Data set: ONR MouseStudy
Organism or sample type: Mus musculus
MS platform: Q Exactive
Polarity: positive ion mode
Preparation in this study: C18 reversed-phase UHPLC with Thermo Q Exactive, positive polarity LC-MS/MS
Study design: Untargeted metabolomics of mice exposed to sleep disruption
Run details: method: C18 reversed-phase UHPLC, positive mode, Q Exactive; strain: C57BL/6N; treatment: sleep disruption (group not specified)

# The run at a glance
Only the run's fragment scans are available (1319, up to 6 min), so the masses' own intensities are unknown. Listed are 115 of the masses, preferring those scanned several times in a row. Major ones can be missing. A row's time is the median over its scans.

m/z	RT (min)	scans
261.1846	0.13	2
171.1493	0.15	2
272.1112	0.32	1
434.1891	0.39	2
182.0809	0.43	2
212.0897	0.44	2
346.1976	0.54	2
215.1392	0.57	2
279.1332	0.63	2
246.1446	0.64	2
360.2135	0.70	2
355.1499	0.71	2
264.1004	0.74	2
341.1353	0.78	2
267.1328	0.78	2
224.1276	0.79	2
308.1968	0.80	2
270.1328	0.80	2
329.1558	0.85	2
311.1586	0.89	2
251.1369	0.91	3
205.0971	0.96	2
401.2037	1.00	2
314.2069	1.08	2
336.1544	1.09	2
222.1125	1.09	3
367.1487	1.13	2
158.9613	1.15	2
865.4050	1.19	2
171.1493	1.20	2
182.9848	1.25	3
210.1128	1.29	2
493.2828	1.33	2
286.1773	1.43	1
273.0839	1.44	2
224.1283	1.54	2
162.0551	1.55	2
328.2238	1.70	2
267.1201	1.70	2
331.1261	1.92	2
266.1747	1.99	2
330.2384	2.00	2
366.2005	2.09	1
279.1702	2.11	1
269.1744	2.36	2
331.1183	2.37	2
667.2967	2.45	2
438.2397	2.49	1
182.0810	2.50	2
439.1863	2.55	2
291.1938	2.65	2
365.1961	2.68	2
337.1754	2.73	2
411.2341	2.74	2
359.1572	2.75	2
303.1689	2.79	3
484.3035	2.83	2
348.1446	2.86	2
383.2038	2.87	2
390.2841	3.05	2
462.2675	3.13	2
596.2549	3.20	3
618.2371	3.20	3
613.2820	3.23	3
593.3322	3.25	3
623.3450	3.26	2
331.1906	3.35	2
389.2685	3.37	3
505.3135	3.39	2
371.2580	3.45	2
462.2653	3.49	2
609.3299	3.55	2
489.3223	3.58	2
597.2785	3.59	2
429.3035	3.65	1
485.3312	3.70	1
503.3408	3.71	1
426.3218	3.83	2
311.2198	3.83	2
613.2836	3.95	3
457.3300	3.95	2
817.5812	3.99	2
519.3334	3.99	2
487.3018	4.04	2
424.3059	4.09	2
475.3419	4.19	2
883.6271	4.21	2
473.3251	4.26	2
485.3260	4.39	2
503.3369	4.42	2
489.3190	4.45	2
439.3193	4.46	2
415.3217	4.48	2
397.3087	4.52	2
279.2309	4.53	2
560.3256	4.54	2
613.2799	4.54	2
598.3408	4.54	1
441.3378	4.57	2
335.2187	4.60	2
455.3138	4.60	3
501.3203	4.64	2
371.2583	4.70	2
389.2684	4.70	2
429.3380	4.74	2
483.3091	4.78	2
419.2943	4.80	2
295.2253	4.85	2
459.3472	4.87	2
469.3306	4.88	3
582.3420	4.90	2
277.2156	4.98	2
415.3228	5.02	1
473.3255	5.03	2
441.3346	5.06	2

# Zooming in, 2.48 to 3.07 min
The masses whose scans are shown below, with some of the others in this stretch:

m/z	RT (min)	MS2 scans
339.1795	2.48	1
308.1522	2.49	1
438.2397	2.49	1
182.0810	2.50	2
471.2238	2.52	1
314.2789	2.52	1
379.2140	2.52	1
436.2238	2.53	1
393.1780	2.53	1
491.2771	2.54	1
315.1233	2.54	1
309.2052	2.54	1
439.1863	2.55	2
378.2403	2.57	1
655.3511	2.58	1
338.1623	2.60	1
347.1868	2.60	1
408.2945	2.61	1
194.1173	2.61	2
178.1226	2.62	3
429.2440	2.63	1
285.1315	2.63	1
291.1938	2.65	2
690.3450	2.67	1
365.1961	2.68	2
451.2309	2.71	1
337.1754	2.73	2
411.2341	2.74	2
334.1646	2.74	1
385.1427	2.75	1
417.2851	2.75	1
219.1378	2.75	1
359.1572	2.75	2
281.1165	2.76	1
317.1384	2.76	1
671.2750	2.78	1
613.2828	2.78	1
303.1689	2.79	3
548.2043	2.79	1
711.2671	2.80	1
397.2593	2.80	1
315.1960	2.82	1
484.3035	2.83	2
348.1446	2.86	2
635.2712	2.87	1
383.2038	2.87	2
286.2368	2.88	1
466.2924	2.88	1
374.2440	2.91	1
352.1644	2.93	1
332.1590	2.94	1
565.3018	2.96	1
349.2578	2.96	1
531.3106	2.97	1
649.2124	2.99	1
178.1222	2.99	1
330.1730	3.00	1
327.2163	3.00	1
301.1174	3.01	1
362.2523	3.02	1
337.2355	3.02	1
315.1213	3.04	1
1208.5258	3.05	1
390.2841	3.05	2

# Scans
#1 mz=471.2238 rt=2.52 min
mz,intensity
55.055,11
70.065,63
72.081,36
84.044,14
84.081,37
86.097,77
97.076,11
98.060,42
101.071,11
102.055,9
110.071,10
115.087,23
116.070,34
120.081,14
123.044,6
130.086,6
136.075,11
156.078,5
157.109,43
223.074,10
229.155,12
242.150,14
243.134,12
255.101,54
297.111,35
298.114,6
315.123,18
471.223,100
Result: Tentative formulas, best first: C24H31N4O6+ 0.08. Low-mass fragments fit 120.081 C8H10N+, 116.070 C5H10NO2+, 115.087 C5H11N2O+, 102.055 C4H8NO2+, 101.071 C4H9N2O+, 97.076 C5H9N2+, 86.097 C5H12N+, 84.081 C5H10N+, 84.044 C4H6NO+, 72.081 C4H10N+, 70.065 C4H8N+, 55.055 C4H7+. Possible markers: 120.081 (phenylalanine immonium), 86.097 (leucine or isoleucine immonium), 84.081 (lysine or pipecolate immonium).

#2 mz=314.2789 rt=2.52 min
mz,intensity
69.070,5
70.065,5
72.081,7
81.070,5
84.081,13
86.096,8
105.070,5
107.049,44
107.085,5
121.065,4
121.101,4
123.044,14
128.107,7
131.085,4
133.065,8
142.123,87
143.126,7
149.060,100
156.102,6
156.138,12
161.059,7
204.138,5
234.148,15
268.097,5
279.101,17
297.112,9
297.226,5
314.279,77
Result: Low-mass fragments fit 156.102 C8H14NO2+, 105.070 C8H9+, 86.096 C5H12N+, 84.081 C5H10N+, 72.081 C4H10N+, 70.065 C4H8N+.

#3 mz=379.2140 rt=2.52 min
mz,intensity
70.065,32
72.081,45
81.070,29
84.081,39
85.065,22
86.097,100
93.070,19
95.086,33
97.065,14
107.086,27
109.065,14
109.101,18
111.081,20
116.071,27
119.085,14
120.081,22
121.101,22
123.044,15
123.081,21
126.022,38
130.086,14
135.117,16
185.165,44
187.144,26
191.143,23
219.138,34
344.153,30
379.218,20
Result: Low-mass fragments fit 135.117 C10H15+, 130.086 C6H12NO2+, 123.081 C8H11O+, 120.081 C8H10N+, 119.085 C9H11+, 116.071 C5H10NO2+, 111.081 C7H11O+, 109.101 C8H13+, 107.086 C8H11+, 97.065 C6H9O+, 95.086 C7H11+, 93.070 C7H9+, 86.097 C5H12N+, 85.065 C5H9O+, 84.081 C5H10N+, 81.070 C6H9+, 72.081 C4H10N+, 70.065 C4H8N+. Possible markers: 120.081 (phenylalanine immonium), 86.097 (leucine or isoleucine immonium), 84.081 (lysine or pipecolate immonium).

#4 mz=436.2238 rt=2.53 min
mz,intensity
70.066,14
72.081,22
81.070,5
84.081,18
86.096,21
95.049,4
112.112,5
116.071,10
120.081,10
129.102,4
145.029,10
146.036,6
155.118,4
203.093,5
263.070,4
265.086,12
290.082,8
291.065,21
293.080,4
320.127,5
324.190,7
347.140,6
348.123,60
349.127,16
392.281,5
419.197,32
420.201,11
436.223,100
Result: C25H30N3O4+; most likely C25H29N3O4 as [M+H]+. No structure assigned. Confidence 0.89.
Candidates for C25H29N3O4 [M+H]+, with the chance of each: Cadabicine, O=C1C=Cc2ccc(O)c(c2)Oc2ccc(cc2)C=CC(=O)NCCCNCCCCN1 (0.22); O=C1C=Cc2ccc(cc2)Oc2cc(ccc2O)C=CC(=O)NCCCNCCCCN1 (in silico) (0.06); none of these (0.72)
Annotated peaks: 70.066 C4H8N+; 72.081 C4H10N+; 81.070 C6H9+; 84.081 C5H10N+; 86.096 C5H12N+; 95.049 C6H7O+; 112.112 C7H14N+; 116.071 C5H10NO2+; 120.081 C8H10N+; 129.102 C6H13N2O+; 145.029 C9H5O2+; 155.118 C8H15N2O+; 263.070 C17H11O3+ loss of C8H19N3O; 265.086 C17H13O3+ loss of C8H17N3O; 290.082 C18H12NO3+ loss of C7H18N2O; 291.065 C18H11O4+ loss of C7H19N3; 320.127 C20H18NO3+ loss of C5H12N2O; 347.140 C21H19N2O3+ loss of C4H11NO; 348.123 C21H18NO4+ loss of C4H12N2; 419.197 C25H27N2O4+ loss of NH3; 436.223 precursor

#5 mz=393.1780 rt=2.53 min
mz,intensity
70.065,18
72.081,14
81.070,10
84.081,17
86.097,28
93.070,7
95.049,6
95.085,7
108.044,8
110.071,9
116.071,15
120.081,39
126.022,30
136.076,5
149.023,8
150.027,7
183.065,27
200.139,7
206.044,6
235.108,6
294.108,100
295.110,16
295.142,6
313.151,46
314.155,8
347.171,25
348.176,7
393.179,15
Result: Best ion formula, uncertain: C18H25N4O6+. Confidence 0.78.
Annotated peaks: 70.065 C4H8N+; 72.081 C4H10N+; 81.070 C6H9+; 84.081 C5H10N+; 86.097 C5H12N+; 93.070 C7H9+; 95.049 C6H7O+; 95.085 C7H11+; 108.044 C6H6NO+; 110.071 C5H8N3+; 116.071 C5H10NO2+; 120.081 C8H10N+; 136.076 C8H10NO+; 149.023 C8H5O3+; 183.065 C9H11O4+; 200.139 C9H18N3O2+ loss of C9H7NO4; 206.044 C10H8NO4+ loss of C8H17N3O2; 235.108 C12H15N2O3+ loss of C6H10N2O3; 294.108 C13H16N3O5+ loss of C5H9NO; 313.151 C13H21N4O5+ loss of C5H4O; 347.171 C17H23N4O4+ loss of CH2O2; 393.179 precursor

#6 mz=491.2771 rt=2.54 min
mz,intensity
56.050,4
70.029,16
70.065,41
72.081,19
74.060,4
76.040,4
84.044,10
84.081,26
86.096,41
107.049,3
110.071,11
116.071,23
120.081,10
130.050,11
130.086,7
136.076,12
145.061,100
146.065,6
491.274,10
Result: Low-mass fragments fit 145.061 C5H9N2O3+, 130.050 C5H8NO3+, 120.081 C8H10N+, 116.071 C5H10NO2+, 110.071 C5H8N3+, 86.096 C5H12N+, 84.081 C5H10N+, 84.044 C4H6NO+, 72.081 C4H10N+, 70.065 C4H8N+, 70.029 C3H4NO+. Possible markers: 86.096 (leucine or isoleucine immonium), 84.081 (lysine or pipecolate immonium), 70.065 (proline immonium).

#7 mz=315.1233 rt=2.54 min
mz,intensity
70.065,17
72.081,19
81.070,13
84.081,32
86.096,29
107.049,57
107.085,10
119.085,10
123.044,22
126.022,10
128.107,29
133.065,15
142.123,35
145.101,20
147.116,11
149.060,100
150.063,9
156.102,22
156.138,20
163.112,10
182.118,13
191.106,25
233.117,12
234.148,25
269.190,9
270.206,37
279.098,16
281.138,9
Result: Low-mass fragments fit 147.116 C11H15+, 145.101 C11H13+, 119.085 C9H11+, 107.085 C8H11+, 86.096 C5H12N+, 84.081 C5H10N+, 81.070 C6H9+, 72.081 C4H10N+, 70.065 C4H8N+. Possible markers: 86.096 (leucine or isoleucine immonium), 84.081 (lysine or pipecolate immonium), 70.065 (proline immonium).

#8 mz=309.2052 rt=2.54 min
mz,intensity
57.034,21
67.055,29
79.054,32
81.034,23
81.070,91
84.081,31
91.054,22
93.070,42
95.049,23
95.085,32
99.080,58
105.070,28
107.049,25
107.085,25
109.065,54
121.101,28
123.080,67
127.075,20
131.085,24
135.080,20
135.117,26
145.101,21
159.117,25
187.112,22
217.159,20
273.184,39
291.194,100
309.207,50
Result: Precursor loses H2O to 291.194, 2 H2O to 273.184. Low-mass fragments fit 159.117 C12H15+, 145.101 C11H13+, 135.117 C10H15+, 131.085 C10H11+, 107.085 C8H11+, 107.049 C7H7O+, 105.070 C8H9+, 95.085 C7H11+, 93.070 C7H9+, 91.054 C7H7+, 84.081 C5H10N+, 81.070 C6H9+, 81.034 C5H5O+, 79.054 C6H7+, 67.055 C5H7+, 57.034 C3H5O+. Possible markers: 91.054 (benzyl or tropylium), 84.081 (lysine or pipecolate immonium).

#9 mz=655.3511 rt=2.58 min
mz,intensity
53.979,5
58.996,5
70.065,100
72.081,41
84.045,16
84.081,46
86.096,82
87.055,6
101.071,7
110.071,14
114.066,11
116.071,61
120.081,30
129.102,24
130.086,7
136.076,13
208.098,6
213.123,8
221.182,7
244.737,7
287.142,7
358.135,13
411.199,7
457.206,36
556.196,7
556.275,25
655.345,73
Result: Low-mass fragments fit 120.081 C8H10N+, 116.071 C5H10NO2+, 114.066 C4H8N3O+, 110.071 C5H8N3+, 101.071 C4H9N2O+, 87.055 C3H7N2O+, 86.096 C5H12N+, 84.081 C5H10N+, 84.045 C4H6NO+, 72.081 C4H10N+, 70.065 C4H8N+. Possible markers: 120.081 (phenylalanine immonium), 86.096 (leucine or isoleucine immonium), 84.081 (lysine or pipecolate immonium).

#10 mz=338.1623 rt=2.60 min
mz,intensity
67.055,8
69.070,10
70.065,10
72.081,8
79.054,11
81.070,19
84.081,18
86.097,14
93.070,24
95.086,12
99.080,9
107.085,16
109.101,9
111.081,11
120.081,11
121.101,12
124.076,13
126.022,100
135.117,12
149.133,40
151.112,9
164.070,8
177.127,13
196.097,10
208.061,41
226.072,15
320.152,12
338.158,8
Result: Precursor loses H2O to 320.152. Low-mass fragments fit 149.133 C11H17+, 135.117 C10H15+, 120.081 C8H10N+, 109.101 C8H13+, 107.085 C8H11+, 95.086 C7H11+, 93.070 C7H9+, 86.097 C5H12N+, 84.081 C5H10N+, 81.070 C6H9+, 79.054 C6H7+, 72.081 C4H10N+, 70.065 C4H8N+, 69.070 C5H9+, 67.055 C5H7+. Possible markers: 84.081 (lysine or pipecolate immonium).

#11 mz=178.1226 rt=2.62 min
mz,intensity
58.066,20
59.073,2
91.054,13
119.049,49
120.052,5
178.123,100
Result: The ion is C11H16NO+. Confidence 1.00.
Candidates for C11H16NO [M]+, with the chance of each: (3-formylphenyl)methyl-trimethylazanium, C[N+](C)(C)Cc1cccc(C=O)c1 (0.34); (2-formylphenyl)methyl-trimethylazanium, C[N+](C)(C)Cc1ccccc1C=O (0.27); trimethyl(phenacyl)azanium, C[N+](C)(C)CC(=O)c1ccccc1 (0.16); (4-formylphenyl)methyl-trimethylazanium, C[N+](C)(C)Cc1ccc(C=O)cc1 (0.04); none of these (0.19)
Annotated peaks: 58.066 C3H8N+ loss of C8H8O; 91.054 C7H7+ loss of C4H9NO; 119.049 C8H7O+ loss of C3H9N; 178.123 precursor

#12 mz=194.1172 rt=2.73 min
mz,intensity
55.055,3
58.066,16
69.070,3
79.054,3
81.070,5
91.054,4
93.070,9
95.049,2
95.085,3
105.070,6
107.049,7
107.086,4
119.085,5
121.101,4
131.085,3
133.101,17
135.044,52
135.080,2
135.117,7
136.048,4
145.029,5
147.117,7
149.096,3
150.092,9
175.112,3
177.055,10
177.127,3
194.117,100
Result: The ion is C11H16NO2+. Confidence 1.00.
Annotated peaks: 55.055 C4H7+ loss of C7H9NO2; 58.066 C3H8N+ loss of C8H8O2; 69.070 C5H9+ loss of C6H7NO2; 79.054 C6H7+ loss of C5H9NO2; 81.070 C6H9+ loss of C5H7NO2; 91.054 C7H7+ loss of C4H9NO2; 93.070 C7H9+ loss of C4H7NO2; 95.049 C6H7O+ loss of C5H9NO; 95.085 C7H11+ loss of C4H5NO2; 105.070 C8H9+ loss of C3H7NO2; 107.049 C7H7O+ loss of C4H9NO; 107.086 C8H11+ loss of C3H5NO2; 119.085 C9H11+ loss of C2H5NO2; 131.085 C10H11+ loss of CH5NO2; 135.044 C8H7O2+ loss of C3H9N; 135.080 C9H11O+ loss of C2H5NO; 135.117 C10H15+ loss of CHNO2; 149.096 C10H13O+ loss of CH3NO; 150.092 C9H12NO+ loss of C2H4O; 194.117 precursor

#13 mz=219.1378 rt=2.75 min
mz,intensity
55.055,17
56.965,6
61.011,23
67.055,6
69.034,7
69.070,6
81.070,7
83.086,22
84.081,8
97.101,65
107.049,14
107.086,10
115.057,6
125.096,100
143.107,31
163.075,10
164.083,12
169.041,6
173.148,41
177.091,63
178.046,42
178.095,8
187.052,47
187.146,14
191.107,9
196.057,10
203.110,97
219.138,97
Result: The ion is C14H19O2+. Confidence 0.91.
Annotated peaks: 55.055 C4H7+ loss of C10H12O2; 67.055 C5H7+ loss of C9H12O2; 69.034 C4H5O+ loss of C10H14O; 69.070 C5H9+ loss of C9H10O2; 81.070 C6H9+ loss of C8H10O2; 83.086 C6H11+ loss of C8H8O2; 97.101 C7H13+ loss of C7H6O2; 107.049 C7H7O+ loss of C7H12O; 107.086 C8H11+ loss of C6H8O2; 125.096 C8H13O+ loss of C6H6O; 143.107 C8H15O2+ loss of C6H4; 163.075 C10H11O2+ loss of C4H8; 164.083 C10H12O2+•; 177.091 C11H13O2+ loss of C3H6; 191.107 C12H15O2+ loss of C2H4; 219.138 precursor

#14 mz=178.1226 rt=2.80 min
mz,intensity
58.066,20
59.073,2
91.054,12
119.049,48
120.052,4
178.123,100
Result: The ion is C11H16NO+. Confidence 1.00. Class: Benzene and substituted derivatives.
Candidates for C11H16NO [M]+, with the chance of each: (3-formylphenyl)methyl-trimethylazanium, C[N+](C)(C)Cc1cccc(C=O)c1 (0.34); (2-formylphenyl)methyl-trimethylazanium, C[N+](C)(C)Cc1ccccc1C=O (0.27); trimethyl(phenacyl)azanium, C[N+](C)(C)CC(=O)c1ccccc1 (0.16); (4-formylphenyl)methyl-trimethylazanium, C[N+](C)(C)Cc1ccc(C=O)cc1 (0.04); none of these (0.19)
Annotated peaks: 58.066 C3H8N+ loss of C8H8O; 91.054 C7H7+ loss of C4H9NO; 119.049 C8H7O+ loss of C3H9N; 178.123 precursor

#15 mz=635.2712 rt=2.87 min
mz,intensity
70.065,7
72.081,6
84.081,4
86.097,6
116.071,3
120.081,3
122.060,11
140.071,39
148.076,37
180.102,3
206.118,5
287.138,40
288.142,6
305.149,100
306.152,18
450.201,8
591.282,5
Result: C33H39N4O9+; most likely C33H38N4O9 as [M+H]+. No structure assigned. Confidence 0.90.
Annotated peaks: 70.065 C4H8N+; 72.081 C4H10N+; 84.081 C5H10N+; 86.097 C5H12N+; 122.060 C7H8NO+; 140.071 C7H10NO2+; 148.076 C9H10NO+; 206.118 C12H16NO2+; 287.138 C16H19N2O3+; 305.149 C16H21N2O4+; 450.201 C25H28N3O5+ loss of C8H11NO4; 591.282 C32H39N4O7+ loss of CO2

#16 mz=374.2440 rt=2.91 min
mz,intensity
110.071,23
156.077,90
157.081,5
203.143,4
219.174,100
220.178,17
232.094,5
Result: C21H32N3O3+; most likely C21H31N3O3 as [M+H]+. No structure assigned. Confidence 0.98. Class: Carboxylic acids and derivatives.
Candidates for C21H31N3O3 [M+H]+, with the chance of each: CC(C)(C)c1cc(CNC(Cc2cnc[nH]2)C(=O)O)cc(C(C)(C)C)c1O (in silico) (0.20); none of these (0.80)
Annotated peaks: 110.071 C5H8N3+; 156.077 C6H10N3O2+; 219.174 C15H23O+ loss of C6H9N3O2

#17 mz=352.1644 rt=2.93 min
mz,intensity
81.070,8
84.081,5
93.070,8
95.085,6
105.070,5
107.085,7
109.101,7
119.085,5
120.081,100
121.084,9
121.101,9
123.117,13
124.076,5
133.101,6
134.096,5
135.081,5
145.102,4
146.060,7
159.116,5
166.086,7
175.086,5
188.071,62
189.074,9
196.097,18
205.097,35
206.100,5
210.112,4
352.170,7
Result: [M+H]+ of C20H21N3O3. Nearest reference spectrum H-phe-trp-oh, NC(Cc1ccccc1)C(=O)NC(Cc1c[nH]c2ccccc12)C(=O)O; the fit is partial, so an isomer is as likely.
Annotated peaks: 84.081 C5H10N+; 120.081 C8H10N+; 146.060 C9H8NO+; 159.116 C12H15+ loss of C8H7N3O3; 166.086 C9H12NO2+ loss of C11H10N2O; 175.086 C10H11N2O+ loss of C10H11NO2; 188.071 C11H10NO2+ loss of C9H12N2O; 205.097 C11H13N2O2+ loss of C9H9NO; 352.170 precursor

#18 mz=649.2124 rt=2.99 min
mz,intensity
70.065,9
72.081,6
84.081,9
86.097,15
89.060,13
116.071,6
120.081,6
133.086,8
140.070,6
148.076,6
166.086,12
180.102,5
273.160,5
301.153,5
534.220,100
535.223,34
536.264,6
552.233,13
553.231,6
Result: Precursor ion composition C22H42N4O14PS+; no structure assigned.
Annotated peaks: 70.065 C4H8N+; 72.081 C4H10N+; 84.081 C5H10N+; 86.097 C5H12N+; 89.060 C4H9O2+; 116.071 C5H10NO2+; 120.081 C8H10N+; 140.070 C7H10NO2+; 148.076 C9H10NO+; 166.086 C9H12NO2+; 180.102 C10H14NO2+; 273.160 C16H21N2O2+

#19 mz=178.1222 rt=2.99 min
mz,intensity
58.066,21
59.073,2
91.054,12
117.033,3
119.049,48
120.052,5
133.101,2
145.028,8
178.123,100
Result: The ion is C11H16NO+. Confidence 1.00.
Candidates for C11H16NO [M]+, with the chance of each: (3-formylphenyl)methyl-trimethylazanium, C[N+](C)(C)Cc1cccc(C=O)c1 (0.34); (2-formylphenyl)methyl-trimethylazanium, C[N+](C)(C)Cc1ccccc1C=O (0.27); trimethyl(phenacyl)azanium, C[N+](C)(C)CC(=O)c1ccccc1 (0.16); (4-formylphenyl)methyl-trimethylazanium, C[N+](C)(C)Cc1ccc(C=O)cc1 (0.04); none of these (0.19)
Annotated peaks: 58.066 C3H8N+ loss of C8H8O; 91.054 C7H7+ loss of C4H9NO; 119.049 C8H7O+ loss of C3H9N; 178.123 precursor

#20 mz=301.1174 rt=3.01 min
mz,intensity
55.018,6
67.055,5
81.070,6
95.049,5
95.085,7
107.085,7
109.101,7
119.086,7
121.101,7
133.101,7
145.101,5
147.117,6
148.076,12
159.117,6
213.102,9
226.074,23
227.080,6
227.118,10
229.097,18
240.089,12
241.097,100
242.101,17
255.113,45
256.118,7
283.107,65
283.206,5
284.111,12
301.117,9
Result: C16H17N2O4+; most likely C16H16N2O4 as [M+H]+. No structure assigned. Confidence 0.87.
Annotated peaks: 55.018 C3H3O+; 67.055 C5H7+; 81.070 C6H9+; 95.049 C6H7O+; 95.085 C7H11+; 107.085 C8H11+ loss of C8H6N2O4; 109.101 C8H13+ loss of C8H4N2O4; 119.086 C9H11+ loss of C7H6N2O4; 145.101 C11H13+ loss of C5H4N2O4; 148.076 C9H10NO+ loss of C7H7NO3; 159.117 C12H15+ loss of C4H2N2O4; 213.102 C13H13N2O+ loss of C3H4O3; 226.074 C13H10N2O2+•; 227.080 C13H11N2O2+ loss of C3H6O2; 227.118 C14H15N2O+ loss of C2H2O3; 229.097 C13H13N2O2+ loss of C3H4O2; 240.089 C14H12N2O2+•; 241.097 C14H13N2O2+ loss of C2H4O2; 255.113 C15H15N2O2+ loss of CH2O2; 283.107 C16H15N2O3+ loss of H2O; 301.117 precursor

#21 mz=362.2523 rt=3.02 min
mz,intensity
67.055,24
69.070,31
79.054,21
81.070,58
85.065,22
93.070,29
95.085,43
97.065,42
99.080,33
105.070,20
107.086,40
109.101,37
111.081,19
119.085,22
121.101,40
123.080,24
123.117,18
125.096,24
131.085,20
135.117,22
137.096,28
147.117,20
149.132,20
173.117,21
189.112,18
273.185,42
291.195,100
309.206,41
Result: C18H36NO6+; most likely C18H32O6 as [M+NH4]+. No structure assigned. Confidence 0.96.
Candidates for C18H32O6 [M+NH4]+, with the chance of each: delta14-10-PhytoF, CCC(O)C=CC1OC(C(O)CCCCCCCC(=O)O)CC1O (0.13); delta14-9-PhytoF, CCC(O)C=CC(O)C1CC(O)C(CCCCCCCC(=O)O)O1 (0.09); delta10-13-PhytoF, CCC1OC(C(O)C=CC(O)CCCCCCCC(=O)O)CC1O (0.04); FA 18:2+4O, CCC(O)C1CC(O)C(C=CC(O)CCCCCCCC(=O)O)O1 (0.04); none of these (0.70)
Annotated peaks: 67.055 C5H7+; 69.070 C5H9+; 79.054 C6H7+; 81.070 C6H9+; 85.065 C5H9O+; 93.070 C7H9+; 95.085 C7H11+; 97.065 C6H9O+; 99.080 C6H11O+; 105.070 C8H9+; 107.086 C8H11+; 109.101 C8H13+; 111.081 C7H11O+; 119.085 C9H11+; 123.080 C8H11O+; 123.117 C9H15+; 125.096 C8H13O+; 131.085 C10H11+; 135.117 C10H15+; 137.096 C9H13O+; 147.117 C11H15+; 149.132 C11H17+; 173.117 C9H17O3+ loss of C9H19NO3; 189.112 C9H17O4+ loss of C9H19NO2; 273.185 C18H25O2+; 291.195 C18H27O3+; 309.206 C18H29O4+ loss of 2 H2O + NH3

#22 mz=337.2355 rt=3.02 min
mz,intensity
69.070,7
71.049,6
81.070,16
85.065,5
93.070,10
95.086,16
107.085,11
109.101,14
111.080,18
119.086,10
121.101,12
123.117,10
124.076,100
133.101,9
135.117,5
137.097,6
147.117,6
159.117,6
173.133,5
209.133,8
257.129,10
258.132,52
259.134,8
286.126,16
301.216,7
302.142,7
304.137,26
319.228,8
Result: C20H33O4+; most likely C20H32O4 as [M+H]+. No structure assigned. Much of the strong signal is not assigned to this ion.

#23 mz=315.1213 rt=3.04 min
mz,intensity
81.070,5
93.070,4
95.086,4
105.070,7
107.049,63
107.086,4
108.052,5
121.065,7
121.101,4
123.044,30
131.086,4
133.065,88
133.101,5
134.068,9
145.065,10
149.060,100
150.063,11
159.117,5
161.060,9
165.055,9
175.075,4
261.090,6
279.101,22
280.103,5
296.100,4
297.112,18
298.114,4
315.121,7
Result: C18H19O5+; most likely C18H18O5 as [M+H]+. No structure assigned. Confidence 0.96.
Candidates for C18H18O5 [M+H]+, with the chance of each: 4-Hydroxyenterolactone, O=C1OCC(Cc2cccc(O)c2)C1Cc1ccc(O)c(O)c1 (0.23); 4'-Hydroxyenterolactone, O=C1OCC(Cc2ccc(O)c(O)c2)C1Cc1cccc(O)c1 (0.20); 5-Hydroxyenterolactone, O=C1OCC(Cc2cccc(O)c2)C1Cc1cc(O)cc(O)c1 (0.06); 2'-Hydroxyenterolactone, O=C1OCC(Cc2cccc(O)c2O)C1Cc1cccc(O)c1 (0.05); none of these (0.46)
Annotated peaks: 81.070 C6H9+; 95.086 C7H11+; 105.070 C8H9+; 107.049 C7H7O+; 121.065 C8H9O+ loss of C10H10O4; 123.044 C7H7O2+ loss of C11H12O3; 133.065 C9H9O+ loss of C9H10O4; 145.065 C10H9O+ loss of C8H10O4; 149.060 C9H9O2+ loss of C9H10O3; 159.117 C12H15+ loss of C6H4O5; 161.060 C10H9O2+ loss of C8H10O3; 165.055 C9H9O3+ loss of C9H10O2; 261.090 C18H13O2+ loss of 3 H2O; 279.101 C18H15O3+ loss of 2 H2O; 297.112 C18H17O4+ loss of H2O; 315.121 precursor

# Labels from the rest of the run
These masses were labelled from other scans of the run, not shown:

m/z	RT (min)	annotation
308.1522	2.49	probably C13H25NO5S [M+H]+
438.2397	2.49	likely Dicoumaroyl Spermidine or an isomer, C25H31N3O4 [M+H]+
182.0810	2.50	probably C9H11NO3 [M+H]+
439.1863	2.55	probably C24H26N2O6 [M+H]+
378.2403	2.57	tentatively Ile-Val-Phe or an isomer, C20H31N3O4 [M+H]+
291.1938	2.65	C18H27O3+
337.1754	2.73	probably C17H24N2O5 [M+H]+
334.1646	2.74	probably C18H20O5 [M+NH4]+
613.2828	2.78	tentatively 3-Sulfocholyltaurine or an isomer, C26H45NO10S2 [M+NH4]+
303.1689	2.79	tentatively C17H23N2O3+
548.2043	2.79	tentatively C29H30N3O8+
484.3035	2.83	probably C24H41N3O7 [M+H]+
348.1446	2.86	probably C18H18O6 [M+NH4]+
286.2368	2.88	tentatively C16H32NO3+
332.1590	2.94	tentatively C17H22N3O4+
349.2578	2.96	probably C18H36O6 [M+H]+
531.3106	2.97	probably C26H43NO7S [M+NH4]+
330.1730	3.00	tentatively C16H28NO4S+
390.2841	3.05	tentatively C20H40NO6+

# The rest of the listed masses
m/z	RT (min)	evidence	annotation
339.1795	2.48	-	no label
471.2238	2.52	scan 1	no label
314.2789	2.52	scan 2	no label
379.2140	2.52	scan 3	no label
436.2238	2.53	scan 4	probably C25H29N3O4 [M+H]+
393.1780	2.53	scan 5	tentatively C18H25N4O6+
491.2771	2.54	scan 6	no label
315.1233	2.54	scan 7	no label
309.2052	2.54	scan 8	no label
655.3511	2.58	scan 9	no label
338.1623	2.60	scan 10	no label
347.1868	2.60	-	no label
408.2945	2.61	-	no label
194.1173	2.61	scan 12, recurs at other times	C11H16NO2+ (perhaps background, or a peak's tail)
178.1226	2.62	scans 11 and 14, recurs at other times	C11H16NO+ (perhaps background, or a peak's tail)
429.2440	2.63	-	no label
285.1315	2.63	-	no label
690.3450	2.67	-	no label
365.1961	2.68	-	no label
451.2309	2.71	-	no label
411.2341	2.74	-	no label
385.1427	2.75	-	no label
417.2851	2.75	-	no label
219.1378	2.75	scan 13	C14H19O2+
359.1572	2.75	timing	probably [M+Na]+ of the molecule that gives 337.1754 (C17H24N2O5)
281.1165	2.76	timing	probably [M+H-2H2O]+ of the molecule that gives 334.1646 (C18H20O5)
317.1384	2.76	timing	probably [M+H]+ of the molecule that gives 334.1646 (C18H20O5)
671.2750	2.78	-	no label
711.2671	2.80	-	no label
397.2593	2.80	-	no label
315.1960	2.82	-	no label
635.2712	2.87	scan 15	probably C33H38N4O9 [M+H]+
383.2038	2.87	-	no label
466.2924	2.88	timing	probably [M+H-H2O]+ of the molecule that gives 484.3035 (C24H41N3O7)
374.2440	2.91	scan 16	probably C21H31N3O3 [M+H]+
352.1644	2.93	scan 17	tentatively H-phe-trp-oh or an isomer, C20H21N3O3 [M+H]+
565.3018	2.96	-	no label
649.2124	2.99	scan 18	C22H42N4O14PS+
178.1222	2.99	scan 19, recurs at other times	C11H16NO+ (perhaps background, or a peak's tail)
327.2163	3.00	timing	probably [M+H-H2O]+ of the molecule that gives 362.2523 (C18H32O6)
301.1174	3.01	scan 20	probably C16H16N2O4 [M+H]+
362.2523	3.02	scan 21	probably C18H32O6 [M+NH4]+
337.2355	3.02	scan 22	probably C20H32O4 [M+H]+ (the spectrum may be mixed)
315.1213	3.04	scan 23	probably C18H18O5 [M+H]+
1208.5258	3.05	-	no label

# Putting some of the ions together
- At 2.73 min, 2 masses probably come from one molecule, C17H24N2O5: 337.1754 [M+H]+ and 359.1572 [M+Na]+.
- At 2.74 min, 3 masses probably come from one molecule, C18H20O5: 334.1646 [M+NH4]+, 317.1384 [M+H]+ and 281.1165 [M+H-2H2O]+.
- At 2.83 min, 2 masses probably come from one molecule, C24H41N3O7: 484.3035 [M+H]+ and 466.2924 [M+H-H2O]+.
- At 3.02 min, 2 masses probably come from one molecule, C18H32O6: 362.2523 [M+NH4]+ and 327.2163 [M+H-H2O]+.